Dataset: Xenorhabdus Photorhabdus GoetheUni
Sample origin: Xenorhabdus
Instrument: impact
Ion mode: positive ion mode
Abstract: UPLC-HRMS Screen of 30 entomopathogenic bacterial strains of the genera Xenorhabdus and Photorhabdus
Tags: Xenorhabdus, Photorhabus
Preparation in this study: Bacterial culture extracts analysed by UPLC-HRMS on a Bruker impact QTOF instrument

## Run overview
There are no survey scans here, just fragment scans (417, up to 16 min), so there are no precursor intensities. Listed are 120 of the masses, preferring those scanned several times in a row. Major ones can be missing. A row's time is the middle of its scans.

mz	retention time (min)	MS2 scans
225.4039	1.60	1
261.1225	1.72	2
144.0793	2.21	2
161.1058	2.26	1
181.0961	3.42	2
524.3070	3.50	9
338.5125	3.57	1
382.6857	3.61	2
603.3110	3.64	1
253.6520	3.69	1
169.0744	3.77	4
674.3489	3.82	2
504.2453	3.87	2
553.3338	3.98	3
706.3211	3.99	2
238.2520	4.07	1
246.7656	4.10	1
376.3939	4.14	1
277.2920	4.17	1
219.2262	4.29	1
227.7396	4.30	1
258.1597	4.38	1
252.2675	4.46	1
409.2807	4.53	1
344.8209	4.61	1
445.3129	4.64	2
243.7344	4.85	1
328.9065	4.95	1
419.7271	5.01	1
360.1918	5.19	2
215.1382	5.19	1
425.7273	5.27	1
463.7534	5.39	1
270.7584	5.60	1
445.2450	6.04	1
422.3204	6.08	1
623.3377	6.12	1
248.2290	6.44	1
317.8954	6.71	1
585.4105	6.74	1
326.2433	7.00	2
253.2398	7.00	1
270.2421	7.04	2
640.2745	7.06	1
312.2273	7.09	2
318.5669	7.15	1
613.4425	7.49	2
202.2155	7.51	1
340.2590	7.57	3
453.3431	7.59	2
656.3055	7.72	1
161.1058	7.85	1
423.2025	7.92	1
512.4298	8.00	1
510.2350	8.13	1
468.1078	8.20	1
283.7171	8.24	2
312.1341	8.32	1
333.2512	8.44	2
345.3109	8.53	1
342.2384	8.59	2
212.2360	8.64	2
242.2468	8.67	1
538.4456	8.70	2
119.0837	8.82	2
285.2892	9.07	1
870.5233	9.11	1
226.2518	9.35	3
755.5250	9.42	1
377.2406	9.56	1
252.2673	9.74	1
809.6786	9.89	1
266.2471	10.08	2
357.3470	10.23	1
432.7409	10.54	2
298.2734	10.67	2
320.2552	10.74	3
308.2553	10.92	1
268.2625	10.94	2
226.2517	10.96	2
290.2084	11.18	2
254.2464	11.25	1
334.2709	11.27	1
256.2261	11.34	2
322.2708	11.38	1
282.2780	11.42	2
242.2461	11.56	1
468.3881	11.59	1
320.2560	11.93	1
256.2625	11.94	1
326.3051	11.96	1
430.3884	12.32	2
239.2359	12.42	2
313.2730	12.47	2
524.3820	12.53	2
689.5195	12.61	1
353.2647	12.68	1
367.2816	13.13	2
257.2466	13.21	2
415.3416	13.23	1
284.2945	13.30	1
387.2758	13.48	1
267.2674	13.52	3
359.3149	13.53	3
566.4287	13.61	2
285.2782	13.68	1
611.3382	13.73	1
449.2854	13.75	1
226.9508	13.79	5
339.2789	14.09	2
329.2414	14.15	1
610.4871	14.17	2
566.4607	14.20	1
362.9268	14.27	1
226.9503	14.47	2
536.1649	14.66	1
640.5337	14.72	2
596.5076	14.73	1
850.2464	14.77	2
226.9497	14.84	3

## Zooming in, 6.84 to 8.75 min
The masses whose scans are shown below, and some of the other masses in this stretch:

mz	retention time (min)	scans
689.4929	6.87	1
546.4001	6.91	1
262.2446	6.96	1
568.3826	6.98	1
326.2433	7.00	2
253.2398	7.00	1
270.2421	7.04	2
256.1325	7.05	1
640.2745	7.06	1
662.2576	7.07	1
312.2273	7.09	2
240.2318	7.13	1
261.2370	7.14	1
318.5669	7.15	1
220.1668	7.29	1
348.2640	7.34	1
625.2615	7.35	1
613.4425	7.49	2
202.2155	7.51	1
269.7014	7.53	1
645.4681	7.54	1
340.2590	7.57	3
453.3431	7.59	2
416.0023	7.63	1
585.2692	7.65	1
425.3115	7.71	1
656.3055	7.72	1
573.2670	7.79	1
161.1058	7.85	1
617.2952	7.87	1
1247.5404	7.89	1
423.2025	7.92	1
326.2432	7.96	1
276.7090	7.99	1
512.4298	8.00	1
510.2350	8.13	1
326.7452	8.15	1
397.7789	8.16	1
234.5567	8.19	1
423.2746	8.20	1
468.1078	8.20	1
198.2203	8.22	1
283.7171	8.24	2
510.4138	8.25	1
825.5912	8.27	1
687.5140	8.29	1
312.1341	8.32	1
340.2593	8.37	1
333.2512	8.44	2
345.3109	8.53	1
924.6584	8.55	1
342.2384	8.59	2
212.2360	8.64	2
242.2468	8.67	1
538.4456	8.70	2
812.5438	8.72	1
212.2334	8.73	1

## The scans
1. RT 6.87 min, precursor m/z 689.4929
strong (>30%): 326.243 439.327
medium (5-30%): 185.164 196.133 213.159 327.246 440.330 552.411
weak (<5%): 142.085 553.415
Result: C37H65N6O6+; most likely C37H64N6O6 as [M+H]+. No structure assigned. (p = 0.71).
Structure candidates for C37H64N6O6 [M+H]+, most likely first:
  CNC(C(=O)NC(C(=O)N(C)C(C(=O)N(C)C(C(=O)N(C)C(C(=O)NCCc1ccc(O)cc1)C(C)C)C(C)C)C(C)C)C(C)C)C(C)C: 0.08
  CNC(C(=O)NC(C(=O)N(C)C(C(=O)N(C)C(C(=O)N(C)C(C(=O)NCC(O)c1ccccc1)C(C)C)C(C)C)C(C)C)C(C)C)C(C)C: 0.07
  CNC(C(=O)NC(C(=O)N(C)C(C(=O)N(C)C(C(=O)N(C)C(C(=O)NCCc1ccccc1O)C(C)C)C(C)C)C(C)C)C(C)C)C(C)C (in silico): 0.05
  CNC(C(=O)NC(C(=O)N(C)C(C(=O)N(C)C(C(=O)N(C)C(C(=O)NCCc1cccc(O)c1)C(C)C)C(C)C)C(C)C)C(C)C)C(C)C (in silico): 0.03
  something else: 0.77
Assigned peaks:
  185.164 = C10H21N2O+
  196.133 = C11H18NO2+
  213.159 = C11H21N2O2+

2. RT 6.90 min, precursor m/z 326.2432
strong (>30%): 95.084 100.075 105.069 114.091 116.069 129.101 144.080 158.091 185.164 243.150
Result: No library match. Ranked ion formulas (unconfirmed): C15H37NO4P+, score 0.09. Low-mass fragments fit 116.069 C5H10NO2+.

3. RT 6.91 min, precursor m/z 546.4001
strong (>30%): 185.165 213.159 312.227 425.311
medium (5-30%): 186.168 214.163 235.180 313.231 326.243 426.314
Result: C30H52N5O4+; most likely C30H51N5O4 as [M+H]+. No structure assigned. (p = 0.99). Class: Carboxylic acids and derivatives.
Assigned peaks:
  185.165 = C10H21N2O+
  213.159 = C11H21N2O2+
  235.180 = C14H23N2O+

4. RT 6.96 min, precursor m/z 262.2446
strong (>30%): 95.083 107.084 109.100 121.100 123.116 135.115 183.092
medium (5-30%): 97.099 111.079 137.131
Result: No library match. No confident formula.

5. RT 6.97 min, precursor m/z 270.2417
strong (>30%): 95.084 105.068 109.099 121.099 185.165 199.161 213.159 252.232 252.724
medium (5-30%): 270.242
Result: Composition C16H32NO2+; not identified further. (p = 0.91).
Assigned peaks:
  95.084 = C7H11+
  105.068 = C8H9+
  109.099 = C8H13+
  121.099 = C9H13+
  252.232 = C16H30NO+ (H2O lost)
  270.242 = C16H32NO2+ (precursor)

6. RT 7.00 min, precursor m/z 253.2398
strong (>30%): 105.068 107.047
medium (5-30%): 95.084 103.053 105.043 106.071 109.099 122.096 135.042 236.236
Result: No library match. Ranked ion formulas (unconfirmed): C14H29N4+, score 0.11.

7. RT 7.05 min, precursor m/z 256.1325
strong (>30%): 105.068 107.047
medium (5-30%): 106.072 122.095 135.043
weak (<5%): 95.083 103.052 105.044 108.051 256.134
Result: Tentatively 2-(2-hydroxyphenyl)-N-(2-phenylethyl)acetamide, O=C(Cc1ccccc1O)NCCc1ccccc1 (C16H17NO2, [M+H]+). (p = 0.68).
Structure candidates for C16H17NO2 [M+H]+, most likely first:
  2-(2-hydroxyphenyl)-N-(2-phenylethyl)acetamide, O=C(Cc1ccccc1O)NCCc1ccccc1: 0.68
  something else: 0.32
Assigned peaks:
  105.068 = C8H9+
  107.047 = C7H7O+
  122.095 = C8H12N+
  135.043 = C8H7O2+

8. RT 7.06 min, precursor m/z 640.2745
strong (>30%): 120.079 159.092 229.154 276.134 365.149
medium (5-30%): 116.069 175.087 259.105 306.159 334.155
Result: Best ion formula, uncertain: C35H38N5O7+. (p = 0.71).
Assigned peaks:
  116.069 = C5H10NO2+
  120.079 = C8H10N+
  159.092 = C10H11N2+
  175.087 = C10H11N2O+
  259.105 = C14H15N2O3+
  306.159 = C19H20N3O+

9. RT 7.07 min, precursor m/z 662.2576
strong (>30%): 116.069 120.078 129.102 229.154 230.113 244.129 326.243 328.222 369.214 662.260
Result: Best ion formula, uncertain: C35H37N5NaO7+. Another ion of the same compound would help confirm this. (p = 0.69).
Assigned peaks:
  116.069 = C5H10NO2+
  129.102 = C6H13N2O+
  662.260 = C35H37N5NaO7+ (precursor)

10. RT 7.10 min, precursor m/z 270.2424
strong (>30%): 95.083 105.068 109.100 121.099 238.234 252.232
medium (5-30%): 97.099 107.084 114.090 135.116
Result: Composition C16H32NO2+; not identified further. (p = 1.00).
Assigned peaks:
  95.083 = C7H11+
  97.099 = C7H13+
  105.068 = C8H9+
  107.084 = C8H11+
  109.100 = C8H13+
  114.090 = C6H12NO+
  121.099 = C9H13+
  135.116 = C10H15+
  252.232 = C16H30NO+ (H2O lost)

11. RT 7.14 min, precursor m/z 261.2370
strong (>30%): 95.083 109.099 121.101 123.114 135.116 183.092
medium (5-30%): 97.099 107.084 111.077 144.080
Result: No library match. No confident formula.

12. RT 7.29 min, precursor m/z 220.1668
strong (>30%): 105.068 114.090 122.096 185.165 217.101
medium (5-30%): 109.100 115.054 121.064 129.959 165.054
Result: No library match. No confident formula.

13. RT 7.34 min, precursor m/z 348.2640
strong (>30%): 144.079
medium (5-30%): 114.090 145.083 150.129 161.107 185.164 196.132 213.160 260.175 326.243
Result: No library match. Ranked ion formulas (unconfirmed): C20H34N3O2+, score 0.20.

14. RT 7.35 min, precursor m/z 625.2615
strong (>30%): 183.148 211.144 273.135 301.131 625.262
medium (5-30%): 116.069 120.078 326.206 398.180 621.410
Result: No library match. No confident formula. Low-mass fragments fit 116.069 C5H10NO2+.

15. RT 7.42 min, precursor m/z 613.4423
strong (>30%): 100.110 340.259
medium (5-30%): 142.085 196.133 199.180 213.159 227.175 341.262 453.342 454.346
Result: C34H57N6O4+; most likely C34H56N6O4 as [M+H]+. No structure assigned. (p = 0.99). Class: Carboxylic acids and derivatives.
Structure candidates for C34H56N6O4 [M+H]+, most likely first:
  CC(C)C(NC(=O)C(C(C)C)N(C)C)C(=O)N(C)C(C(=O)N(C)C(C(=O)NCCc1c[nH]c2ccccc12)C(C)C)C(C)C (in silico): 0.15
  something else: 0.85
Assigned peaks:
  100.110 = C6H14N+
  142.085 = C7H12NO2+
  196.133 = C11H18NO2+
  199.180 = C11H23N2O+
  213.159 = C11H21N2O2+

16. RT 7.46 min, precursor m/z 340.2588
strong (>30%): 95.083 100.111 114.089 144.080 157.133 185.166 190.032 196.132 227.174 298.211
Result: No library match. Ranked ion formulas (unconfirmed): C18H34N3O3+, score 0.26. Neutral losses: C3H6 to 298.211. Low-mass fragments fit 100.111 C6H14N+.

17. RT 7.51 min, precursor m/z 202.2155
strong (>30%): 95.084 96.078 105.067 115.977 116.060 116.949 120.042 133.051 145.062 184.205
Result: Best ion formula, uncertain: C12H28NO+. Much of the strong signal is not assigned to this ion.

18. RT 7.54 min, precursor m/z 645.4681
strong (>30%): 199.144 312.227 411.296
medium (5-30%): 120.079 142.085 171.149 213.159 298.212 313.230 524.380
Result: C35H61N6O5+; most likely C35H60N6O5 as [M+H]+. No structure assigned. (p = 0.99). Class: Carboxylic acids and derivatives.
Assigned peaks:
  120.079 = C8H10N+
  142.085 = C7H12NO2+
  171.149 = C9H19N2O+
  199.144 = C10H19N2O2+
  213.159 = C11H21N2O2+

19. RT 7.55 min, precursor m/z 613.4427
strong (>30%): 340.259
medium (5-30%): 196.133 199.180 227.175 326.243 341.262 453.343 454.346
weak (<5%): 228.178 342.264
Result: C34H57N6O4+; most likely C34H56N6O4 as [M+H]+. No structure assigned. (p = 0.96).
Structure candidates for C34H56N6O4 [M+H]+, most likely first:
  CC(C)C(NC(=O)C(C(C)C)N(C)C)C(=O)N(C)C(C(=O)N(C)C(C(=O)NCCc1c[nH]c2ccccc12)C(C)C)C(C)C (in silico): 0.15
  something else: 0.85
Assigned peaks:
  196.133 = C11H18NO2+
  199.180 = C11H23N2O+

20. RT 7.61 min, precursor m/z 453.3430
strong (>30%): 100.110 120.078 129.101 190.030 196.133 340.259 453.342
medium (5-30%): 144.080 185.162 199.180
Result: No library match. No confident formula. Low-mass fragments fit 144.080 C10H10N+, 100.110 C6H14N+.

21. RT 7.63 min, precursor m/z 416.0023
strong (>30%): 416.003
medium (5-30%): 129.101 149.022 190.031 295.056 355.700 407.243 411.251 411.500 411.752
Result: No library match. No confident formula.

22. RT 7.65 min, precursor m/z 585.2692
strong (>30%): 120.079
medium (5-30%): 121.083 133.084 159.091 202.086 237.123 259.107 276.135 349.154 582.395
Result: Best ion formula, uncertain: C33H37N4O6+. (p = 0.69).
Assigned peaks:
  120.079 = C8H10N+
  159.091 = C10H11N2+
  202.086 = C12H12NO2+

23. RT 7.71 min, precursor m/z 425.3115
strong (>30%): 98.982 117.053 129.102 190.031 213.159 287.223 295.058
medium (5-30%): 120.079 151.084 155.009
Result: Possibly a dimer of the ion at 213.159. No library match. No confident formula. Low-mass fragments fit 117.053 C5H9O3+.

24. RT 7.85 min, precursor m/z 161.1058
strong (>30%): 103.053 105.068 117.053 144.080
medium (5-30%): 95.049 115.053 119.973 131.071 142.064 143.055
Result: C10H13N2+; most likely C10H12N2 as [M+H]+. No structure assigned. Much of the strong signal is not assigned to this ion.

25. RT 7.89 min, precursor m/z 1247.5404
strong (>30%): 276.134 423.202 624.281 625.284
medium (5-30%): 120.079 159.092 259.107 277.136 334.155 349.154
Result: Composition C70H75N10O12+; not identified further. Another ion of the same compound would help confirm this. (p = 0.91).
Assigned peaks:
  120.079 = C8H10N+
  159.092 = C10H11N2+

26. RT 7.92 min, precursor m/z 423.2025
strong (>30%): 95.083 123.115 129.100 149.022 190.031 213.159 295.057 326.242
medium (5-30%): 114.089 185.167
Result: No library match. No confident formula.

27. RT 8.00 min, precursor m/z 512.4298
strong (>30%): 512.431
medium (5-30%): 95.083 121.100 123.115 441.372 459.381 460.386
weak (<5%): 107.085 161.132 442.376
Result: Best ion formula, uncertain: C30H58NO5+. (p = 0.55).
Assigned peaks:
  95.083 = C7H11+
  107.085 = C8H11+
  121.100 = C9H13+
  123.115 = C9H15+
  161.132 = C12H17+
  441.372 = C30H49O2+
  459.381 = C30H51O3+ (2 H2O + NH3 lost)
  512.431 = C30H58NO5+ (precursor)

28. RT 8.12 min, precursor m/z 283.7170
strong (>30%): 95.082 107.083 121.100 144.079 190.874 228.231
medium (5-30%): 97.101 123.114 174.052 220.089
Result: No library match. No confident formula.

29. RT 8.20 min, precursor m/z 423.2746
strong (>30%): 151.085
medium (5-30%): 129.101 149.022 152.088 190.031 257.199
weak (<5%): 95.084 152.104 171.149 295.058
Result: Best ion formula, uncertain: C25H35N4O2+. Another ion of the same compound would help confirm this. (p = 0.61).
Assigned peaks:
  95.084 = C7H11+
  129.101 = C6H13N2O+
  151.085 = C8H11N2O+
  171.149 = C9H19N2O+
  257.199 = C17H25N2+

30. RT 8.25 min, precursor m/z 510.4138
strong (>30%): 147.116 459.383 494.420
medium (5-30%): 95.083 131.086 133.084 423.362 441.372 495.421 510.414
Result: Best ion formula, uncertain: C30H56NO5+. (p = 0.65).
Assigned peaks:
  95.083 = C7H11+
  131.086 = C10H11+
  147.116 = C11H15+
  510.414 = C30H56NO5+ (precursor)

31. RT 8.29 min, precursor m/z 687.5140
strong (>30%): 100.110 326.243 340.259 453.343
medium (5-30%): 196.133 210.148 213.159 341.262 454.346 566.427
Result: C38H67N6O5+; most likely C38H66N6O5 as [M+H]+. No structure assigned. (p = 0.93). Class: Carboxylic acids and derivatives.
Structure candidates for C38H66N6O5 [M+H]+, most likely first:
  CC(C)C(NC(=O)C(C(C)C)N(C)C)C(=O)N(C)C(C(=O)N(C)C(C(=O)N(C)C(C(=O)NCCc1ccccc1)C(C)C)C(C)C)C(C)C (in silico): 0.12
  CNC(CC(C)C)C(=O)NC(C(=O)N(C)C(C(=O)N(C)C(C(=O)N(C)C(C(=O)NCCc1ccccc1)C(C)C)C(C)C)C(C)C)C(C)C: 0.10
  something else: 0.78
Assigned peaks:
  100.110 = C6H14N+
  196.133 = C11H18NO2+
  210.148 = C12H20NO2+

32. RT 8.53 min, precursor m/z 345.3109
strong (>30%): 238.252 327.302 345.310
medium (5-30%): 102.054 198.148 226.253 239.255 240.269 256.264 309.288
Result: C19H41N2O3+; most likely C19H40N2O3 as [M+H]+. No structure assigned. (p = 0.75).
Assigned peaks:
  102.054 = C4H8NO2+
  226.253 = C15H32N+
  238.252 = C16H32N+
  240.269 = C16H34N+
  256.264 = C16H34NO+ (C3H7NO2 lost)
  309.288 = C19H37N2O+ (2 H2O lost)
  345.310 = C19H41N2O3+ (precursor)

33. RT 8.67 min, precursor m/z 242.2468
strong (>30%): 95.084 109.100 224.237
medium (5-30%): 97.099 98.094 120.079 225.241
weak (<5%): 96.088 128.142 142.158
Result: C15H32NO+; most likely C15H31NO as [M+H]+. No structure assigned. (p = 0.98).
Assigned peaks:
  95.084 = C7H11+
  97.099 = C7H13+
  98.094 = C6H12N+
  109.100 = C8H13+
  224.237 = C15H30N+ (H2O lost)

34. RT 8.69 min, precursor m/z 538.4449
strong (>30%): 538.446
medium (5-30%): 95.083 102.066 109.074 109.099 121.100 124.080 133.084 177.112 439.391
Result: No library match. No confident formula.

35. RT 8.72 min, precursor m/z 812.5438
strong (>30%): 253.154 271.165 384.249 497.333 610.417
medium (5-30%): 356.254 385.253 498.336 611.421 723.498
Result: C40H74N7O10+; most likely C40H73N7O10 as [M+H]+. No structure assigned. (p = 0.99).
Assigned peaks:
  723.498 = C37H67N6O8+ (C3H7NO2 lost)

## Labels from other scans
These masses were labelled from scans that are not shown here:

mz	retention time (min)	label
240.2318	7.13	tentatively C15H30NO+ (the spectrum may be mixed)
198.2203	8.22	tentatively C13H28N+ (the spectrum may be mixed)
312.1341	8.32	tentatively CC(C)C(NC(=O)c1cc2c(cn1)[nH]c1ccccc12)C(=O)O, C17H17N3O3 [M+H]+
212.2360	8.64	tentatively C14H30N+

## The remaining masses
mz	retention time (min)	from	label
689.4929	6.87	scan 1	probably C37H64N6O6 [M+H]+
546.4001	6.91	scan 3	probably C30H51N5O4 [M+H]+
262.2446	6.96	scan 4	unknown
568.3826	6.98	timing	probably [M+Na]+ of the molecule that gives 546.4001 (C30H51N5O4)
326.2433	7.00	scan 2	unknown
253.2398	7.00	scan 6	unknown
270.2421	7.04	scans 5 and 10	C16H32NO2+
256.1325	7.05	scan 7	tentatively 2-(2-hydroxyphenyl)-N-(2-phenylethyl)acetamide, C16H17NO2 [M+H]+
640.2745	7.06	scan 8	tentatively C35H38N5O7+
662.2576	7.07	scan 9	tentatively C35H37N5NaO7+
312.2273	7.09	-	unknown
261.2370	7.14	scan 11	unknown
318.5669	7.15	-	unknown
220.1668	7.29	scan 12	unknown
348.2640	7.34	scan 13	unknown
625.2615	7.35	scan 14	unknown
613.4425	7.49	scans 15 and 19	probably C34H56N6O4 [M+H]+
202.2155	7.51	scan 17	tentatively C12H28NO+ (the spectrum may be mixed)
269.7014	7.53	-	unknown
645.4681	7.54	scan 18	probably C35H60N6O5 [M+H]+
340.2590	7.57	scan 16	unknown
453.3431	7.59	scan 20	unknown
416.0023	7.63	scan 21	unknown
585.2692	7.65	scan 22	tentatively C33H37N4O6+
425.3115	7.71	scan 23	unknown
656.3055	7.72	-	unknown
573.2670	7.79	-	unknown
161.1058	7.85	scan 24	probably C10H12N2 [M+H]+ (the spectrum may be mixed)
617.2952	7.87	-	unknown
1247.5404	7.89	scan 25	probably C70H75N10O12+
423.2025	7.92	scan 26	unknown
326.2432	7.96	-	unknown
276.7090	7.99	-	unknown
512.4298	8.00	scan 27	tentatively C30H58NO5+
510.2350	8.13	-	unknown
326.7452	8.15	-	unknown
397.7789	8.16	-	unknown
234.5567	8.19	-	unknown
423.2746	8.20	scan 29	tentatively C25H35N4O2+
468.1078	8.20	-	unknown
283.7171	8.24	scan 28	unknown
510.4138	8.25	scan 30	tentatively C30H56NO5+
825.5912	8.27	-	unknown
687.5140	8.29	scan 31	probably C38H66N6O5 [M+H]+
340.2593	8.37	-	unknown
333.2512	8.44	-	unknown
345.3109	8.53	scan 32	probably C19H40N2O3 [M+H]+
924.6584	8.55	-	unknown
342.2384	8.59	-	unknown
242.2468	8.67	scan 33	probably C15H31NO [M+H]+
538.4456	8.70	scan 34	unknown
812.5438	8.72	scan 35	probably C40H73N7O10 [M+H]+
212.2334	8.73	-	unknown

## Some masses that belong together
- At 6.91 min, 2 masses probably come from one molecule, C30H51N5O4: 546.4001 [M+H]+ and 568.3826 [M+Na]+.